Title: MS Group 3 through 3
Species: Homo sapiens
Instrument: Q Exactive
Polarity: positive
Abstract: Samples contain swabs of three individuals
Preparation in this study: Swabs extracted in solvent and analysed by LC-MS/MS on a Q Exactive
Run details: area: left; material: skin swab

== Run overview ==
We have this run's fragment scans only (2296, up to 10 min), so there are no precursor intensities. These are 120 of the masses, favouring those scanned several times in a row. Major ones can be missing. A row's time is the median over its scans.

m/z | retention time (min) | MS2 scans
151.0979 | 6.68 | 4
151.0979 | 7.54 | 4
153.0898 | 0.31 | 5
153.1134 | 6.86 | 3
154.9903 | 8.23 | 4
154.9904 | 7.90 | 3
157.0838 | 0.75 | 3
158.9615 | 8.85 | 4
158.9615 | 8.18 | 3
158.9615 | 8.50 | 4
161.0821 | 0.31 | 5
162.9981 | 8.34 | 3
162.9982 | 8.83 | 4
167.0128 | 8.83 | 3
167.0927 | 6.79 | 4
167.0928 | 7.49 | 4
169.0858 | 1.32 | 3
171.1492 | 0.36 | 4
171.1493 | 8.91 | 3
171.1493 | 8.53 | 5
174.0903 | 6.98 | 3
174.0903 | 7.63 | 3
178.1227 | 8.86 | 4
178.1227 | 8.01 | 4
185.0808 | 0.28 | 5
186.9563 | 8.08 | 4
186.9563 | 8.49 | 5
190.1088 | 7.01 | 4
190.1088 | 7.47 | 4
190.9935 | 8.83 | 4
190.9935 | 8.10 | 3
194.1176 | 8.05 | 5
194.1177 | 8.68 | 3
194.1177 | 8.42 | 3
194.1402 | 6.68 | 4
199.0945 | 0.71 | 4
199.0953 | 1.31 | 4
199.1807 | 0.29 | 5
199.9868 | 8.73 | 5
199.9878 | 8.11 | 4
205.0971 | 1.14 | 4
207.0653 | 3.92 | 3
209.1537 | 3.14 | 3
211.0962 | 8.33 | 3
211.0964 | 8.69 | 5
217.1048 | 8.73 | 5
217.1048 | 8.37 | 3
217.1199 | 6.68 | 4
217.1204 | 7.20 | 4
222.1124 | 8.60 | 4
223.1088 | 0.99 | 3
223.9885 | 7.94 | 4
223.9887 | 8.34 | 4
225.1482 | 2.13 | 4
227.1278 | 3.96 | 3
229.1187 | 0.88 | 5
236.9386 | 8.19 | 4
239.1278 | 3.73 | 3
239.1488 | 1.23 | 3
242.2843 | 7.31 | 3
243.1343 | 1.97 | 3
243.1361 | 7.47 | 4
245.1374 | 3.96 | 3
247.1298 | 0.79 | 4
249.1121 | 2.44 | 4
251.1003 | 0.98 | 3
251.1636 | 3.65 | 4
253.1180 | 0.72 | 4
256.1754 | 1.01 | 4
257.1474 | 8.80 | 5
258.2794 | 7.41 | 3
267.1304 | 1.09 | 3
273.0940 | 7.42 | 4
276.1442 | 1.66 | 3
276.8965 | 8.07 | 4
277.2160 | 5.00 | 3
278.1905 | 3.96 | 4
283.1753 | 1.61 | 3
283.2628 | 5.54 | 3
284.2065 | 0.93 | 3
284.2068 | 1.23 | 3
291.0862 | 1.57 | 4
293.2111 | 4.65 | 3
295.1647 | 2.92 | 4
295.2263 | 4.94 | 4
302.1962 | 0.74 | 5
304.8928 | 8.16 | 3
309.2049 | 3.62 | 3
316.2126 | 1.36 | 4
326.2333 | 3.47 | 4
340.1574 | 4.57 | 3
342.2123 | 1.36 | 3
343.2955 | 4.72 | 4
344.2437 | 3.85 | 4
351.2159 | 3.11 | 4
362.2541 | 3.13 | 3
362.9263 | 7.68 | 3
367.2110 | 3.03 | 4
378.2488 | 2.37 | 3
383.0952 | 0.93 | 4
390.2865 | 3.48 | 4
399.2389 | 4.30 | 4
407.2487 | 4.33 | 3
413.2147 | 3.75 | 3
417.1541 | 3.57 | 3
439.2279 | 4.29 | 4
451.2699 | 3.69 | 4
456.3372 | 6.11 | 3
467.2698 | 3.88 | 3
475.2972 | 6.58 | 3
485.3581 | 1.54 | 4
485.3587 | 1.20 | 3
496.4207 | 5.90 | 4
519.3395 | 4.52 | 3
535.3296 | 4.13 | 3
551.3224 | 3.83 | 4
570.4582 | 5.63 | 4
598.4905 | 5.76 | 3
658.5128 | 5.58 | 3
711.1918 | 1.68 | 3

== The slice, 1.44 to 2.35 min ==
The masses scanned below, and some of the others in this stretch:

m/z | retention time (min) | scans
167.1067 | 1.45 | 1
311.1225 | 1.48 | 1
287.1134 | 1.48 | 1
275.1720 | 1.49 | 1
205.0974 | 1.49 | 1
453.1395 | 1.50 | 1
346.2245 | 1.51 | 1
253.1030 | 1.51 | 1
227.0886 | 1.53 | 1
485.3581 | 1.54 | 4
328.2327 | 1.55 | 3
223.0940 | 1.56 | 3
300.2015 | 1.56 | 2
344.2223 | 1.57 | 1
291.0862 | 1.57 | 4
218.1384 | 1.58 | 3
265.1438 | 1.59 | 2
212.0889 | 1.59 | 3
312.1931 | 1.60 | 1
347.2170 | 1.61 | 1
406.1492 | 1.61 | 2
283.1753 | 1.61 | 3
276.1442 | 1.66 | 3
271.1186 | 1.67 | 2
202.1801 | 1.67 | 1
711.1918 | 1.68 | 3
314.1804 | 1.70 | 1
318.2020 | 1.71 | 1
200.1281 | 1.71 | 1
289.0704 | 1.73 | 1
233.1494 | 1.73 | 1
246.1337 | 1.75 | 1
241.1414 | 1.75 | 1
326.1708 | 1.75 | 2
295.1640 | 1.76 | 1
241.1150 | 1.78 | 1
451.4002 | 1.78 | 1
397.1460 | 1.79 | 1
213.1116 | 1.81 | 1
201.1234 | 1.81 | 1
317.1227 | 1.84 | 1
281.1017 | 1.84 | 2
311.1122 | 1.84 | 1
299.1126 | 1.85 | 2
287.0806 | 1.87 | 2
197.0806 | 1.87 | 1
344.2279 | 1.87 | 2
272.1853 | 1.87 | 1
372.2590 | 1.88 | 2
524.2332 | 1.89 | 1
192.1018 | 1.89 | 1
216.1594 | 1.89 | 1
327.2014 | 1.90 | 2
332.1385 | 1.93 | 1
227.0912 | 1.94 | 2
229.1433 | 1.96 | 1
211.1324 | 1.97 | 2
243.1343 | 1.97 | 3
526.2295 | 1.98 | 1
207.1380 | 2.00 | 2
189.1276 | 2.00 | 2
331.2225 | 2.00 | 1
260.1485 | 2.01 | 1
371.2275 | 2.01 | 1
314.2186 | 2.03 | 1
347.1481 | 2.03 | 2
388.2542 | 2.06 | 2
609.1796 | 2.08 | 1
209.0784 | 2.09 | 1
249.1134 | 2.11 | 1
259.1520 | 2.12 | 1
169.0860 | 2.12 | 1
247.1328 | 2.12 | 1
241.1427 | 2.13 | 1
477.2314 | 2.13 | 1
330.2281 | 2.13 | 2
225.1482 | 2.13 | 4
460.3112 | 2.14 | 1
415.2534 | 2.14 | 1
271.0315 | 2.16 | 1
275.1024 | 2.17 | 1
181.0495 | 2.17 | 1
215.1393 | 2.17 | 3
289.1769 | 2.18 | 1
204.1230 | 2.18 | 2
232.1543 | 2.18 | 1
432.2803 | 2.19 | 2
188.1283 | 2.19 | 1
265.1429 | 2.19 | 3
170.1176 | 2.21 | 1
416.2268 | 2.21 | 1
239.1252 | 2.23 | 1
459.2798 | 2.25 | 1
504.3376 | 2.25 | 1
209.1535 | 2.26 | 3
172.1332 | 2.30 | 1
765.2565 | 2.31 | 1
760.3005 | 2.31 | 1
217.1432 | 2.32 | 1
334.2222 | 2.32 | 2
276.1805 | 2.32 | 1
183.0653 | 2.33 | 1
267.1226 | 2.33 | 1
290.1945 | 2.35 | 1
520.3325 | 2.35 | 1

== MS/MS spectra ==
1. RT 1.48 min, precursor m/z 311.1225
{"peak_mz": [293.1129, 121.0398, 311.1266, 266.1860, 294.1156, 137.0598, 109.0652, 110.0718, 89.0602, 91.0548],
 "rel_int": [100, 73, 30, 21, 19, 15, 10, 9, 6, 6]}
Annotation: Mass differences fit H2O to 293.1129. Small ions: 109.0652 C7H9O+, 91.0548 C7H7+, 89.0602 C4H9O2+.

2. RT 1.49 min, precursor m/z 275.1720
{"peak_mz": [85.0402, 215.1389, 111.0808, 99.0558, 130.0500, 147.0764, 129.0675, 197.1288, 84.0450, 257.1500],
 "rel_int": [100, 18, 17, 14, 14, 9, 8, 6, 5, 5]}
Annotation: Small ions: 147.0764 C5H11N2O3+, 130.0500 C5H8NO3+, 111.0808 C7H11O+, 99.0558 C4H7N2O+, 85.0402 C3H5N2O+.

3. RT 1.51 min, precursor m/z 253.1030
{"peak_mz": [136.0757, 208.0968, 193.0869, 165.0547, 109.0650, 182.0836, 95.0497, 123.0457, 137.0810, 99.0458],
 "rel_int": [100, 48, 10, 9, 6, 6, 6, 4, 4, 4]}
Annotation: Ion formula probably C11H18NaO5+. This scan alone may not settle the call. Much of the strong signal is not assigned to this ion.

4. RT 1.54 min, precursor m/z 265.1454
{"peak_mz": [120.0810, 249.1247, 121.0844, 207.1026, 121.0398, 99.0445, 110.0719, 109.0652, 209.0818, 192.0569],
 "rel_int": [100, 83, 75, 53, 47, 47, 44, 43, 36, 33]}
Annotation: Small ions: 120.0810 C8H10N+, 109.0652 C7H9O+, 99.0445 C5H7O2+.

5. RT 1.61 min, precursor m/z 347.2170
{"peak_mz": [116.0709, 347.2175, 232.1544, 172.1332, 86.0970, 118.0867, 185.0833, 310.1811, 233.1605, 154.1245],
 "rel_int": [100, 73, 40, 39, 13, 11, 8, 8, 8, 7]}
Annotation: Small ions: 118.0867 C5H12NO2+, 116.0709 C5H10NO2+, 86.0970 C5H12N+. Formula candidates: C16H31N2O6+ 0.30.

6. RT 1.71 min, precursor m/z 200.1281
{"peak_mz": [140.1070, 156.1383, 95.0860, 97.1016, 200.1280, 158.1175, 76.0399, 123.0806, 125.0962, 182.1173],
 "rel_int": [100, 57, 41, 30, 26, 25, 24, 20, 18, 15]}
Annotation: Composition C10H18NO3+; not identified further. Possibly formed in the source.
Assigned peaks:
200.1280: C10H18NO3+ (precursor)
182.1173: C10H16NO2+
158.1175: C8H16NO2+
156.1383: C9H18NO+
140.1070: C8H14NO+
123.0806: C8H11O+
97.1016: C7H13+
95.0860: C7H11+
76.0399: C2H6NO2+

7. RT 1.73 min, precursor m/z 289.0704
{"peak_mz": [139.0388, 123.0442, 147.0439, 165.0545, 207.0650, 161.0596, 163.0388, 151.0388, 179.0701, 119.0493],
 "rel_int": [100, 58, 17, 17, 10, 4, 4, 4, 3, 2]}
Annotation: Composition C15H13O6+; not identified further. Class: Flavonoids.
Assigned peaks:
207.0650: C11H11O4+
165.0545: C9H9O3+
163.0388: C9H7O3+
161.0596: C10H9O2+
147.0439: C9H7O2+
139.0388: C7H7O3+
123.0442: C7H7O2+

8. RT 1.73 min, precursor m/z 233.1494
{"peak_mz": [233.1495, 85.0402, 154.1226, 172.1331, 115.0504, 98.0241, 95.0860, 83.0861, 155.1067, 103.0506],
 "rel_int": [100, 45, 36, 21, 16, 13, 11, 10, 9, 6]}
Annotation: Composition C10H21N2O4+; not identified further.
Assigned peaks:
233.1495: C10H21N2O4+ (precursor)
172.1331: C9H18NO2+
155.1067: C9H15O2+
154.1226: C9H16NO+
115.0504: C4H7N2O2+
103.0506: C3H7N2O2+
98.0241: C4H4NO2+
95.0860: C7H11+
85.0402: C3H5N2O+
83.0861: C6H11+

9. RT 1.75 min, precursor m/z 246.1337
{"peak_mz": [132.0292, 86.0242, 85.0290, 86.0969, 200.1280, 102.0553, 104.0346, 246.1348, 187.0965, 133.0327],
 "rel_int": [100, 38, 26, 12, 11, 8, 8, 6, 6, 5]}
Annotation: Ion C11H20NO5+, likely [M+H]+ of C11H19NO5; structure open. Class: Carboxylic acids and derivatives.
Ranked candidates for C11H19NO5 [M+H]+:
CCCCCC(=O)CC(NCC(=O)O)C(=O)O (in silico), p=0.20
not listed, p=0.80
Assigned peaks:
246.1348: C11H20NO5+ (precursor)
200.1280: C10H18NO3+
187.0965: C9H15O4+
132.0292: C4H6NO4+
104.0346: C3H6NO3+
102.0553: C4H8NO2+
86.0969: C5H12N+
86.0242: C3H4NO2+
85.0290: C4H5O2+

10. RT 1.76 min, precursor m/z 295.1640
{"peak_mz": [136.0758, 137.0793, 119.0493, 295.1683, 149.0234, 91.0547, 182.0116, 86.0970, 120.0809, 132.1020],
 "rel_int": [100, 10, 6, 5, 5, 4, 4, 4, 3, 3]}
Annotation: H-Tyr-Leu-OH, C15H22N2O4, [M+H]+, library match (level 2). SMILES CC(C)CC(NC(=O)C(N)Cc1ccc(O)cc1)C(=O)O The spectrum does not separate it from H-Tyr-Ile-OH (CCC(C)C(NC(=O)C(N)Cc1ccc(O)cc1)C(=O)O). Belongs to Carboxylic acids and derivatives.
Assigned peaks:
295.1683: C15H23N2O4+ (precursor)
136.0758: C8H10NO+
132.1020: C6H14NO2+
119.0493: C8H7O+
91.0547: C7H7+
86.0970: C5H12N+

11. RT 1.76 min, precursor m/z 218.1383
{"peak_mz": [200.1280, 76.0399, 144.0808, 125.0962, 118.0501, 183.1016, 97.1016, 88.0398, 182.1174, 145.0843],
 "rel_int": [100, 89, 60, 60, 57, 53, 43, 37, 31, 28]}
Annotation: Composition C10H20NO4+; not identified further. Class: Carboxylic acids and derivatives.
Assigned peaks:
200.1280: C10H18NO3+
183.1016: C10H15O3+
182.1174: C10H16NO2+
118.0501: C4H8NO3+
97.1016: C7H13+
88.0398: C3H6NO2+
76.0399: C2H6NO2+

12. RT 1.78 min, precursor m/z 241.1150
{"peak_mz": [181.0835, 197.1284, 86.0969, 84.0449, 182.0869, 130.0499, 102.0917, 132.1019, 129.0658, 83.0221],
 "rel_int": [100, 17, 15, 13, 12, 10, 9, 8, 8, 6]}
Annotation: Small ions: 130.0499 C5H8NO3+, 129.0658 C5H9N2O2+, 102.0917 C5H12NO+, 86.0969 C5H12N+, 84.0449 C4H6NO+.

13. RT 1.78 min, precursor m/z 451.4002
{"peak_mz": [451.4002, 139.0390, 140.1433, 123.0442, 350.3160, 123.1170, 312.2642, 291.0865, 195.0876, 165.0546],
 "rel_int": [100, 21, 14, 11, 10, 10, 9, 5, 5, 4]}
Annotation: Small ions: 140.1433 C9H18N+, 123.1170 C9H15+.

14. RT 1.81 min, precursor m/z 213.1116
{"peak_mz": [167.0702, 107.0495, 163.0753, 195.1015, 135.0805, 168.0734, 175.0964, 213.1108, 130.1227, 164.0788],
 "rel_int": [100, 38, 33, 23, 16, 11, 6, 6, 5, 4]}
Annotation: Composition C11H17O4+; not identified further. Class: Phenols.
Assigned peaks:
213.1108: C11H17O4+ (precursor)
195.1015: C11H15O3+
175.0964: C8H15O4+
167.0702: C9H11O3+
163.0753: C10H11O2+
135.0805: C9H11O+
107.0495: C7H7O+

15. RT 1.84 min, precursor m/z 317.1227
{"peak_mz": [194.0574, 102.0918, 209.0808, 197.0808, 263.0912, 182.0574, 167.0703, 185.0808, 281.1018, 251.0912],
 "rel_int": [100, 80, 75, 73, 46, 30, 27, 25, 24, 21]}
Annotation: Ion C14H21O8+, likely [M+H]+ of C14H20O8; structure open.
Assigned peaks:
281.1018: C14H17O6+
263.0912: C14H15O5+
251.0912: C13H15O5+
209.0808: C11H13O4+
197.0808: C10H13O4+
194.0574: C10H10O4+•
185.0808: C9H13O4+
182.0574: C9H10O4+•
167.0703: C9H11O3+

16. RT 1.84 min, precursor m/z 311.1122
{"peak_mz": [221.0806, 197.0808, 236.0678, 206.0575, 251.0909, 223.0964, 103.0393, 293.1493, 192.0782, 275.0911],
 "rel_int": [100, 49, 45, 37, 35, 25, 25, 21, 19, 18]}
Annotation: Composition C15H19O7+; not identified further.
Assigned peaks:
275.0911: C15H15O5+
251.0909: C13H15O5+
236.0678: C12H12O5+•
223.0964: C12H15O4+
221.0806: C12H13O4+
206.0575: C11H10O4+•
197.0808: C10H13O4+
192.0782: C11H12O3+•
103.0393: C4H7O3+

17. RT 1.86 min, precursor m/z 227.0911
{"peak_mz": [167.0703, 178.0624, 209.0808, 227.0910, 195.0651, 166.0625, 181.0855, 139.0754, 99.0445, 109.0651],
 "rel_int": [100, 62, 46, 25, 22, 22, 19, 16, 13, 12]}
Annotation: Composition C11H15O5+; not identified further.
Assigned peaks:
227.0910: C11H15O5+ (precursor)
209.0808: C11H13O4+
195.0651: C10H11O4+
181.0855: C10H13O3+
178.0624: C10H10O3+•
167.0703: C9H11O3+
166.0625: C9H10O3+•
139.0754: C8H11O2+
109.0651: C7H9O+
99.0445: C5H7O2+

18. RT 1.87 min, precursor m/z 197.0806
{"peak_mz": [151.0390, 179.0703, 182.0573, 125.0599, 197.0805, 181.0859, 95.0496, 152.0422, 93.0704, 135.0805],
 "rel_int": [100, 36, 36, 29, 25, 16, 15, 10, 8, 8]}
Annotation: Composition C10H13O4+; not identified further.
Assigned peaks:
197.0805: C10H13O4+ (precursor)
182.0573: C9H10O4+•
179.0703: C10H11O3+
151.0390: C8H7O3+
135.0805: C9H11O+
125.0599: C7H9O2+
95.0496: C6H7O+
93.0704: C7H9+

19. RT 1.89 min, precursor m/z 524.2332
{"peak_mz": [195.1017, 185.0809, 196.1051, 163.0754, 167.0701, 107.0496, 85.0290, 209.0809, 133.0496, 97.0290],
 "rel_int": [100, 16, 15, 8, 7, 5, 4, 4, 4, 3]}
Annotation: Ion C22H38NO13+, likely [M+NH4]+ of C22H34O13; structure open.
Assigned peaks:
195.1017: C11H15O3+
185.0809: C9H13O4+
167.0701: C9H11O3+
163.0754: C10H11O2+
107.0496: C7H7O+
85.0290: C4H5O2+

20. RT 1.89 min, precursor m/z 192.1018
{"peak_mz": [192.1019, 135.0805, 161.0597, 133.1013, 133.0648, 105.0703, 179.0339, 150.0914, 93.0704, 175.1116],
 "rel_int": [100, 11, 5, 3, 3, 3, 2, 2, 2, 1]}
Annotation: Composition C11H14NO2+; not identified further.
Assigned peaks:
192.1019: C11H14NO2+ (precursor)
161.0597: C10H9O2+
150.0914: C9H12NO+
135.0805: C9H11O+
133.1013: C10H13+
133.0648: C9H9O+
105.0703: C8H9+
93.0704: C7H9+

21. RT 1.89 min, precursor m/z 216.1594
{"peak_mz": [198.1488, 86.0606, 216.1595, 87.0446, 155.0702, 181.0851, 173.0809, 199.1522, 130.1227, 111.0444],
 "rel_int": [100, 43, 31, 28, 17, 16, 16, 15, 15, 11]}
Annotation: Ion C11H22NO3+, likely [M+H]+ of C11H21NO3; structure open.
Assigned peaks:
216.1595: C11H22NO3+ (precursor)
198.1488: C11H20NO2+
130.1227: C7H16NO+
111.0444: C6H7O2+
87.0446: C4H7O2+
86.0606: C4H8NO+

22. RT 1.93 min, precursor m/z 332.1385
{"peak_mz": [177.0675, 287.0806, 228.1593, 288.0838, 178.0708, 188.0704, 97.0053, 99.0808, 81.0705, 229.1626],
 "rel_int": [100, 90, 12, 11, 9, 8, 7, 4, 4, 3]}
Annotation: Mass differences fit C2H7N to 287.0806.

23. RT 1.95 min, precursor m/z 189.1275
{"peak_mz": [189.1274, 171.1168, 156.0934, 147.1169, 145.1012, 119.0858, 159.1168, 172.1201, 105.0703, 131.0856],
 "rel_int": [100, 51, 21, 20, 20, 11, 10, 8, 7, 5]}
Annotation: Composition C13H17O+; not identified further.
Assigned peaks:
189.1274: C13H17O+ (precursor)
171.1168: C13H15+
159.1168: C12H15+
156.0934: C12H12+•
147.1169: C11H15+
145.1012: C11H13+
131.0856: C10H11+
119.0858: C9H11+
105.0703: C8H9+

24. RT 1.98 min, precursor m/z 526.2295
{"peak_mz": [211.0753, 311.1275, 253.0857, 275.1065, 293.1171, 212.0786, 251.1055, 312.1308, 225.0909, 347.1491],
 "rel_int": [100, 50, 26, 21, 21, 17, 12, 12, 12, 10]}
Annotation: Ion C25H36NO11+, likely [M+NH4]+ of C25H32O11; structure open. Class: Diarylheptanoids.
Assigned peaks:
347.1491: C19H23O6+
275.1065: C19H15O2+
253.0857: C16H13O3+
225.0909: C15H13O2+
211.0753: C14H11O2+

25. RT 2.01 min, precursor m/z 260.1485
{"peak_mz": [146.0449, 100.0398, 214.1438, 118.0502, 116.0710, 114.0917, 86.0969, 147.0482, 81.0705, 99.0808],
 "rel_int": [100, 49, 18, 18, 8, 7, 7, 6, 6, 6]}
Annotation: Ion C12H22NO5+, likely [M+H]+ of C12H21NO5; structure open. Class: Carboxylic acids and derivatives.
Assigned peaks:
214.1438: C11H20NO3+
146.0449: C5H8NO4+
118.0502: C4H8NO3+
116.0710: C5H10NO2+
114.0917: C6H12NO+
100.0398: C4H6NO2+
99.0808: C6H11O+
86.0969: C5H12N+
81.0705: C6H9+

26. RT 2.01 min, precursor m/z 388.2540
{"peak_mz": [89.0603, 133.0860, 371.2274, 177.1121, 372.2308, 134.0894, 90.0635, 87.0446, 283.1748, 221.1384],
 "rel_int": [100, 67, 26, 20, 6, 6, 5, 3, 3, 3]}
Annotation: [M+NH4]+ of C16H34O9: Octaethylene glycol, OCCOCCOCCOCCOCCOCCOCCOCCO. Class: Organooxygen compounds.
Ranked candidates for C16H34O9 [M+NH4]+:
Octaethylene glycol, OCCOCCOCCOCCOCCOCCOCCOCCO, p=0.90
not listed, p=0.10
Assigned peaks:
371.2274: C16H35O9+
177.1121: C8H17O4+ from *CCOCCOCCOCCO
133.0860: C6H13O3+ from *CCOCCOCCO
89.0603: C4H9O2+ from *CCOCCO

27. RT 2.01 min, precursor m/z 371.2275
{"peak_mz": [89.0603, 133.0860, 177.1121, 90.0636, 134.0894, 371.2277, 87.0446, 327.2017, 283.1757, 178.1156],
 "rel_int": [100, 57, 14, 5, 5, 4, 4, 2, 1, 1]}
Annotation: Elutes with scan 26, and together they fit one molecule, C16H34O9, as [M+NH4]+ there and [M+H]+ here. The ion is then C16H35O9+.
Assigned peaks:
371.2277: C16H35O9+ (precursor)
177.1121: C8H17O4+
133.0860: C6H13O3+
89.0603: C4H9O2+
87.0446: C4H7O2+

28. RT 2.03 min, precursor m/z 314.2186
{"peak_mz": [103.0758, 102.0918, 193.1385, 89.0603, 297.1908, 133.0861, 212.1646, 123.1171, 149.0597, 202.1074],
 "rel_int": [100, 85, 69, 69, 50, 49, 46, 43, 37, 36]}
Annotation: Composition C13H32NO7+; not identified further.
Assigned peaks:
297.1908: C13H29O7+
212.1646: C12H22NO2+
149.0597: C9H9O2+
133.0861: C6H13O3+
123.1171: C9H15+
103.0758: C5H11O2+
89.0603: C4H9O2+

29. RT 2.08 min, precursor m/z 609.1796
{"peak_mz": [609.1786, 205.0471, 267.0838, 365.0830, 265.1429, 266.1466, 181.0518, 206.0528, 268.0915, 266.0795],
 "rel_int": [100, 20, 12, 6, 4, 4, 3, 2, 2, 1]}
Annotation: Ion C26H34NaO15+, likely [M+Na]+ of C26H34O15; structure open. Class: Tannins.
Ranked candidates for C26H34O15 [M+Na]+:
COc1cc(C(=O)OCC2OC(OC(CO)C(O)c3cc(OC)c(O)c(OC)c3)C(O)C(O)C2O)cc(OC)c1O, p=0.31
COc1cc(C(=O)OCC2OC(Oc3c(OC)cc(C(O)C(O)CO)cc3OC)C(O)C(O)C2O)cc(OC)c1O (in silico), p=0.11
not listed, p=0.58
Assigned peaks:
609.1786: C26H34NaO15+ (precursor)
267.0838: C11H16NaO6+
205.0471: C9H10NaO4+

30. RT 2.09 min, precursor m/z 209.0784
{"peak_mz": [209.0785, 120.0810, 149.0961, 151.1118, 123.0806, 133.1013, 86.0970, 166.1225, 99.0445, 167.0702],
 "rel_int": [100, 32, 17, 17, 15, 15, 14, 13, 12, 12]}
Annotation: Small ions: 99.0445 C5H7O2+.

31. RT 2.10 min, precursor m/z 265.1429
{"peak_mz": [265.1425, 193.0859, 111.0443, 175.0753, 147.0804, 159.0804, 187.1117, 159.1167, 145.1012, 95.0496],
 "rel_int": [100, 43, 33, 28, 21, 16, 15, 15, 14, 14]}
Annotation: Precursor ion composition C15H21O4+; no structure assigned.
Assigned peaks:
265.1425: C15H21O4+ (precursor)
193.0859: C11H13O3+
187.1117: C13H15O+
175.0753: C11H11O2+
159.1167: C12H15+
159.0804: C11H11O+
147.0804: C10H11O+
145.1012: C11H13+
111.0443: C6H7O2+
95.0496: C6H7O+

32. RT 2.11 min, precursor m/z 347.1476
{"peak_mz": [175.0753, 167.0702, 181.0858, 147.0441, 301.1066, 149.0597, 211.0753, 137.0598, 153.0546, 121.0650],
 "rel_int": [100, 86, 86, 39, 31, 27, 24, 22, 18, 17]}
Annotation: Ion C19H23O6+, likely [M+H]+ of C19H22O6; structure open.
Assigned peaks:
301.1066: C17H17O5+
211.0753: C14H11O2+
181.0858: C10H13O3+
175.0753: C11H11O2+
167.0702: C9H11O3+
153.0546: C8H9O3+
149.0597: C9H9O2+
147.0441: C9H7O2+
137.0598: C8H9O2+
121.0650: C8H9O+

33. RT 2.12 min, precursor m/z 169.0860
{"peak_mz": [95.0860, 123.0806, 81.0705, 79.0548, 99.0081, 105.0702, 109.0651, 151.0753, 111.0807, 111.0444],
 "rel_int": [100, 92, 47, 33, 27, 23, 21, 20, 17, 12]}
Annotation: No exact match. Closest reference: Terrein, CCCC1CC(=O)C(=O)C1=O ([M+H]+ 155.0703), shifted by +14.0157 (+CH2). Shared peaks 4, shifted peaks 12. Ion C9H13O3+, neutral C9H12O3. The link is tentative.
Assigned peaks:
151.0753: C9H11O2+
123.0806: C8H11O+
111.0807: C7H11O+
111.0444: C6H7O2+
109.0651: C7H9O+
105.0702: C8H9+
99.0081: C4H3O3+
95.0860: C7H11+
81.0705: C6H9+
79.0548: C6H7+

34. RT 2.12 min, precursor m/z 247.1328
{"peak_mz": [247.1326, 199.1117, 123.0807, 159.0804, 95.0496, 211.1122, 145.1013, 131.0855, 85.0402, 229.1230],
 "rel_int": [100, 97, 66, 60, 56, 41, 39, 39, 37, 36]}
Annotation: Composition C15H19O3+; not identified further.
Assigned peaks:
247.1326: C15H19O3+ (precursor)
229.1230: C15H17O2+
211.1122: C15H15O+
199.1117: C14H15O+
159.0804: C11H11O+
145.1013: C11H13+
131.0855: C10H11+
123.0807: C8H11O+
95.0496: C6H7O+

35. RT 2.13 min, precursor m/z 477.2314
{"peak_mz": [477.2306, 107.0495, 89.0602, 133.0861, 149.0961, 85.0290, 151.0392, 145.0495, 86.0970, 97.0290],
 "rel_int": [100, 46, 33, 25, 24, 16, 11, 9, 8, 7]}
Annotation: Small ions: 107.0495 C7H7O+, 97.0290 C5H5O2+, 89.0602 C4H9O2+, 86.0970 C5H12N+, 85.0290 C4H5O2+.

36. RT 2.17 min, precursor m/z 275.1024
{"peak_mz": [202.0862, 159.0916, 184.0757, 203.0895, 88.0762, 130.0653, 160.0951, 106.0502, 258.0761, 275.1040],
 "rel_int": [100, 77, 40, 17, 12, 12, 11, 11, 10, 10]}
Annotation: C14H15N2O4+ fits the precursor's mass; [M+H]+ of C14H14N2O4. Structure not assigned.
Assigned peaks:
275.1040: C14H15N2O4+ (precursor)
258.0761: C14H12NO4+
202.0862: C12H12NO2+
184.0757: C12H10NO+
159.0916: C10H11N2+
130.0653: C9H8N+
106.0502: C3H8NO3+
88.0762: C4H10NO+

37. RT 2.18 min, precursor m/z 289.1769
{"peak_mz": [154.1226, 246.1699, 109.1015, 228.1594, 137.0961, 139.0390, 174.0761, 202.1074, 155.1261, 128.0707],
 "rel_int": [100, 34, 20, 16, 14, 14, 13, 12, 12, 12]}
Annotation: Ion C13H25N2O5+, likely [M+H]+ of C13H24N2O5; structure open.
Assigned peaks:
246.1699: C12H24NO4+
228.1594: C12H22NO3+
202.1074: C9H16NO4+
174.0761: C7H12NO4+
154.1226: C9H16NO+
139.0390: C7H7O3+
137.0961: C9H13O+
128.0707: C6H10NO2+
109.1015: C8H13+

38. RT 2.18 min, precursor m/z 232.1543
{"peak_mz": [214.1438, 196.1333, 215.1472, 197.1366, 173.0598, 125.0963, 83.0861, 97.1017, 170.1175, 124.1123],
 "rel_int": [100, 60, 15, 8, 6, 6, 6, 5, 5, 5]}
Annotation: Composition C11H22NO4+; not identified further.
Assigned peaks:
214.1438: C11H20NO3+
196.1333: C11H18NO2+
170.1175: C9H16NO2+
124.1123: C8H14N+
97.1017: C7H13+
83.0861: C6H11+

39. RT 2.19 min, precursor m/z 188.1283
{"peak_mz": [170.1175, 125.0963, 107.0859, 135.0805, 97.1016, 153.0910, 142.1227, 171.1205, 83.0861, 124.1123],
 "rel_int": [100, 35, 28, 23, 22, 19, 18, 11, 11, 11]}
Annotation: [M+H]+ of C9H17NO3; best candidate, uncertain: 9-amino-9-oxononanoic acid, NC(=O)CCCCCCCC(=O)O. Class: Fatty Acyls.
Ranked candidates for C9H17NO3 [M+H]+:
9-amino-9-oxononanoic acid, NC(=O)CCCCCCCC(=O)O, p=0.53
8-amino-7-oxononanoic acid, CC(N)C(=O)CCCCCC(=O)O, p=0.07
8-amino-2-methyl-8-oxooctanoic acid, CC(CCCCCC(N)=O)C(=O)O, p=0.05
not listed, p=0.35
Assigned peaks:
170.1175: C9H16NO2+
153.0910: C9H13O2+
142.1227: C8H16NO+
135.0805: C9H11O+
124.1123: C8H14N+
107.0859: C8H11+
97.1016: C7H13+
83.0861: C6H11+

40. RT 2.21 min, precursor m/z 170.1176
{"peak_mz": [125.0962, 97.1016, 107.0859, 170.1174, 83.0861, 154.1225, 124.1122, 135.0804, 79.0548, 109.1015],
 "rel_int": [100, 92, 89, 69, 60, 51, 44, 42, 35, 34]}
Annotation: Comes out with scan 39, and the two masses fit one molecule, C9H17NO3, as [M+H]+ there and [M+H-H2O]+ here. So this ion is probably C9H16NO2+.
Assigned peaks:
170.1174: C9H16NO2+ (precursor)
135.0804: C9H11O+
124.1122: C8H14N+
109.1015: C8H13+
107.0859: C8H11+
97.1016: C7H13+
83.0861: C6H11+
79.0548: C6H7+

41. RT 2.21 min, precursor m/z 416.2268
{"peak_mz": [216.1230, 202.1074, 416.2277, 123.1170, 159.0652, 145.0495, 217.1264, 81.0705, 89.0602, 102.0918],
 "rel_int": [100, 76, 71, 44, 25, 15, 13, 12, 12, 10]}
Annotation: Ion C20H34NO8+, likely [M+H]+ of C20H33NO8; structure open.
Assigned peaks:
416.2277: C20H34NO8+ (precursor)
216.1230: C10H18NO4+
202.1074: C9H16NO4+
159.0652: C7H11O4+
145.0495: C6H9O4+
123.1170: C9H15+
102.0918: C5H12NO+
89.0602: C4H9O2+
81.0705: C6H9+

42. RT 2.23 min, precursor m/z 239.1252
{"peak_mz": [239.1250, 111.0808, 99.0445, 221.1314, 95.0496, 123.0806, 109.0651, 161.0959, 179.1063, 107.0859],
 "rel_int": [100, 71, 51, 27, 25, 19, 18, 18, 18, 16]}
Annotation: Composition C11H20NaO4+; not identified further. Another ion of the same compound would help confirm this.
Assigned peaks:
239.1250: C11H20NaO4+ (precursor)
179.1063: C11H15O2+
161.0959: C11H13O+
123.0806: C8H11O+
111.0808: C7H11O+
109.0651: C7H9O+
107.0859: C8H11+
99.0445: C5H7O2+
95.0496: C6H7O+

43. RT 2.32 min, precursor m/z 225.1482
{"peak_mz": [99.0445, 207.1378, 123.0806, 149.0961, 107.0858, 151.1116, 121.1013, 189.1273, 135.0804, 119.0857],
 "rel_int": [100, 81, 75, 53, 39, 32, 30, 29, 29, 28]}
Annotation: Ion C13H21O3+, likely [M+H]+ of C13H20O3; structure open.
Assigned peaks:
207.1378: C13H19O2+
189.1273: C13H17O+
151.1116: C10H15O+
149.0961: C10H13O+
135.0804: C9H11O+
123.0806: C8H11O+
121.1013: C9H13+
119.0857: C9H11+
107.0858: C8H11+
99.0445: C5H7O2+

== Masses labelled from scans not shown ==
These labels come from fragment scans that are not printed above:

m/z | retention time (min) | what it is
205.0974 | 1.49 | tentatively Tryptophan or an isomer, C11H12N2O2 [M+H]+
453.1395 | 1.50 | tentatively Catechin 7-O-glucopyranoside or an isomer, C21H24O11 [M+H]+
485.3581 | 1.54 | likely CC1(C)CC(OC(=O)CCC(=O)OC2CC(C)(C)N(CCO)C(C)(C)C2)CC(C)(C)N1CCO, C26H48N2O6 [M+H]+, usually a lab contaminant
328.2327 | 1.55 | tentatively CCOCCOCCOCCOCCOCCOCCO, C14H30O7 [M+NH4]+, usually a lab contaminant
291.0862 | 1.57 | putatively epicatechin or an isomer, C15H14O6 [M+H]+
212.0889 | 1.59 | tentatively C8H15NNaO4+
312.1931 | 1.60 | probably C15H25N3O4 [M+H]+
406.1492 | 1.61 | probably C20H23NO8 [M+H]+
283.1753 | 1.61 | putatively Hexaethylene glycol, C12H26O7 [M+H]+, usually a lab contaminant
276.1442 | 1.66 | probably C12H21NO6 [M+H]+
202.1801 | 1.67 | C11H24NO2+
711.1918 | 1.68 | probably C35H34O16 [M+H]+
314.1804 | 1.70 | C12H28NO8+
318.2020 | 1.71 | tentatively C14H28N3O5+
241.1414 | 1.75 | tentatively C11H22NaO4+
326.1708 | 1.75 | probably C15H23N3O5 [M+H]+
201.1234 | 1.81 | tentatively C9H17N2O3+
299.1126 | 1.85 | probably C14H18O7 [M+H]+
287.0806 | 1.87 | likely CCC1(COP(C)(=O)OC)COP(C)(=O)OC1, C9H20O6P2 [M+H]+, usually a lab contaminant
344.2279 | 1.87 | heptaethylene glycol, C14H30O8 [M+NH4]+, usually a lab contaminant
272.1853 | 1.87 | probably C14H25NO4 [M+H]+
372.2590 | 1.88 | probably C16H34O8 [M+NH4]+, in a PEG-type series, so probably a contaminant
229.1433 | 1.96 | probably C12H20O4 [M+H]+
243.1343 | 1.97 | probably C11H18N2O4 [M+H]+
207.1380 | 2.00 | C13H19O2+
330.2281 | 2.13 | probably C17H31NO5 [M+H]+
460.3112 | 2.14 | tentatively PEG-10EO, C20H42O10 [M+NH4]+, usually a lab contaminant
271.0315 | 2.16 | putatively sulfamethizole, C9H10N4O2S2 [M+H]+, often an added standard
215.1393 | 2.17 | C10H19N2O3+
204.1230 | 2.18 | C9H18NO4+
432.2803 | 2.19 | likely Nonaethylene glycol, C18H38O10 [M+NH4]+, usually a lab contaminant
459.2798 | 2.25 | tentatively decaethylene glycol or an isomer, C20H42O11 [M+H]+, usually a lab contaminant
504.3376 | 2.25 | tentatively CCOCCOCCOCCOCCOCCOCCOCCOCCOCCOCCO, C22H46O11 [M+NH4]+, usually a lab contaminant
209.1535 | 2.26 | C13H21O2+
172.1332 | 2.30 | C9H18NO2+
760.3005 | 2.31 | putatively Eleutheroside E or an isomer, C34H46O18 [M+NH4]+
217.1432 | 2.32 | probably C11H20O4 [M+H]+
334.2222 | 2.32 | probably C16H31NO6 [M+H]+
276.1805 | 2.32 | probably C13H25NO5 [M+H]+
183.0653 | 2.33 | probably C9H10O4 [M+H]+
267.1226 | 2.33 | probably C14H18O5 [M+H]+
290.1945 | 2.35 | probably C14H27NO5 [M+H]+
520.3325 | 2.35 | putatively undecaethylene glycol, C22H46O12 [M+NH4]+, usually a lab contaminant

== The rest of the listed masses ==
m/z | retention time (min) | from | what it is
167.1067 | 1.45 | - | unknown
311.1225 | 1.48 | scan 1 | unknown
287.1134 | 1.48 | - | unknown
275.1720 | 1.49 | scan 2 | unknown
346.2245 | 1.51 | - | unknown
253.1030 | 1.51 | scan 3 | tentatively C11H18NaO5+ (the spectrum may be mixed)
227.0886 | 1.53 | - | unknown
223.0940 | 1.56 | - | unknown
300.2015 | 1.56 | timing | probably [M+NH4]+ of the molecule that gives 283.1753 (putatively Hexaethylene glycol), usually a lab contaminant
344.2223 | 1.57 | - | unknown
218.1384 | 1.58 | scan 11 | C10H20NO4+
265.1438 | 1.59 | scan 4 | unknown
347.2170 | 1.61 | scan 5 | unknown
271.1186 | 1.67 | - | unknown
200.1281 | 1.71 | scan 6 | C10H18NO3+
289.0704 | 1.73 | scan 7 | C15H13O6+
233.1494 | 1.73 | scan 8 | C10H21N2O4+
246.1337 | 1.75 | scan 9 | probably C11H19NO5 [M+H]+
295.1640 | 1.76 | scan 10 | putatively H-Tyr-Leu-OH or an isomer, C15H22N2O4 [M+H]+
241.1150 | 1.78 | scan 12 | unknown
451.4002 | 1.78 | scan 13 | unknown
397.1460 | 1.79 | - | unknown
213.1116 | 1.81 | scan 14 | C11H17O4+
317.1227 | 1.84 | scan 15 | probably C14H20O8 [M+H]+
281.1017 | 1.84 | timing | probably [M+H-2H2O]+ of the molecule that gives 317.1227 (C14H20O8)
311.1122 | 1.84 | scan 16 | C15H19O7+
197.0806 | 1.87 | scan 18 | C10H13O4+
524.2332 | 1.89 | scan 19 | probably C22H34O13 [M+NH4]+
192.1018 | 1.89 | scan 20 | C11H14NO2+
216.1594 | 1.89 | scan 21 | probably C11H21NO3 [M+H]+
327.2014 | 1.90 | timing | probably [M+H]+ of the molecule that gives 344.2279 (heptaethylene glycol), usually a lab contaminant
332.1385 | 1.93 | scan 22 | unknown
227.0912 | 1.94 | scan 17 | C11H15O5+
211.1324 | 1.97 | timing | probably [M+H-H2O]+ of the molecule that gives 229.1433 (C12H20O4)
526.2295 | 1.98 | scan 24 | probably C25H32O11 [M+NH4]+
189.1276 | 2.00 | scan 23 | C13H17O+
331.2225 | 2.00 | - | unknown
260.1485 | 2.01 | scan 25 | probably C12H21NO5 [M+H]+
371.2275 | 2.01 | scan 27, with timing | probably [M+H]+ of the molecule that gives 388.2542 (Octaethylene glycol), usually a lab contaminant
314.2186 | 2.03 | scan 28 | C13H32NO7+
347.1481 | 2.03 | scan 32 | probably C19H22O6 [M+H]+
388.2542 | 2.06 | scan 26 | Octaethylene glycol, C16H34O9 [M+NH4]+, usually a lab contaminant
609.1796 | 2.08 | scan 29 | probably C26H34O15 [M+Na]+
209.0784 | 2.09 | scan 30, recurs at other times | unknown (perhaps background, or a peak's tail)
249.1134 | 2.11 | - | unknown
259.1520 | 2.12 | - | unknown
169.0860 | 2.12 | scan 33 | probably C9H12O3 [M+H]+
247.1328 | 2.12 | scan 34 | C15H19O3+
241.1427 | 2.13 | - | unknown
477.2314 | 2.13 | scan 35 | unknown
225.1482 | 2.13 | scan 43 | probably C13H20O3 [M+H]+
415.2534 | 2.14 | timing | probably [M+H]+ of the molecule that gives 432.2803 (likely Nonaethylene glycol), usually a lab contaminant
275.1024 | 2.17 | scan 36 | probably C14H14N2O4 [M+H]+
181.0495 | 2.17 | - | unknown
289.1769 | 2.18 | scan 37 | probably C13H24N2O5 [M+H]+
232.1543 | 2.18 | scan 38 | C11H22NO4+
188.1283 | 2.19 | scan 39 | tentatively 9-amino-9-oxononanoic acid, C9H17NO3 [M+H]+
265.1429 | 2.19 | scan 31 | C15H21O4+
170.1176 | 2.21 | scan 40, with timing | probably [M+H-H2O]+ of the molecule that gives 188.1283 (tentatively 9-amino-9-oxononanoic acid)
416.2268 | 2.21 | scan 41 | probably C20H33NO8 [M+H]+
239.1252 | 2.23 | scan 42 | probably C11H20NaO4+
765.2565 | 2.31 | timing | probably [M+Na]+ of the molecule that gives 760.3005 (putatively Eleutheroside E or an isomer)

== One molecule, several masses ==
- At 1.61 min, 2 masses probably come from one molecule, putatively Hexaethylene glycol (C12H26O7), usually a lab contaminant: 283.1753 [M+H]+ and 300.2015 [M+NH4]+.
- At 1.84 min, 2 masses probably come from one molecule, C14H20O8: 317.1227 [M+H]+ and 281.1017 [M+H-2H2O]+.
- At 1.87 min, 2 masses probably come from one molecule, heptaethylene glycol (C14H30O8), usually a lab contaminant: 344.2279 [M+NH4]+ and 327.2014 [M+H]+.
- At 1.96 min, 2 masses probably come from one molecule, C12H20O4: 229.1433 [M+H]+ and 211.1324 [M+H-H2O]+.
- At 2.06 min, 2 masses probably come from one molecule, Octaethylene glycol (C16H34O9), usually a lab contaminant: 388.2542 [M+NH4]+ and 371.2275 [M+H]+.
- At 2.19 min, 2 masses probably come from one molecule, likely Nonaethylene glycol (C18H38O10), usually a lab contaminant: 432.2803 [M+NH4]+ and 415.2534 [M+H]+.
- At 2.19 min, 2 masses probably come from one molecule, tentatively 9-amino-9-oxononanoic acid (C9H17NO3): 188.1283 [M+H]+ and 170.1176 [M+H-H2O]+.
- At 2.31 min, 2 masses probably come from one molecule, putatively Eleutheroside E or an isomer (C34H46O18): 760.3005 [M+NH4]+ and 765.2565 [M+Na]+.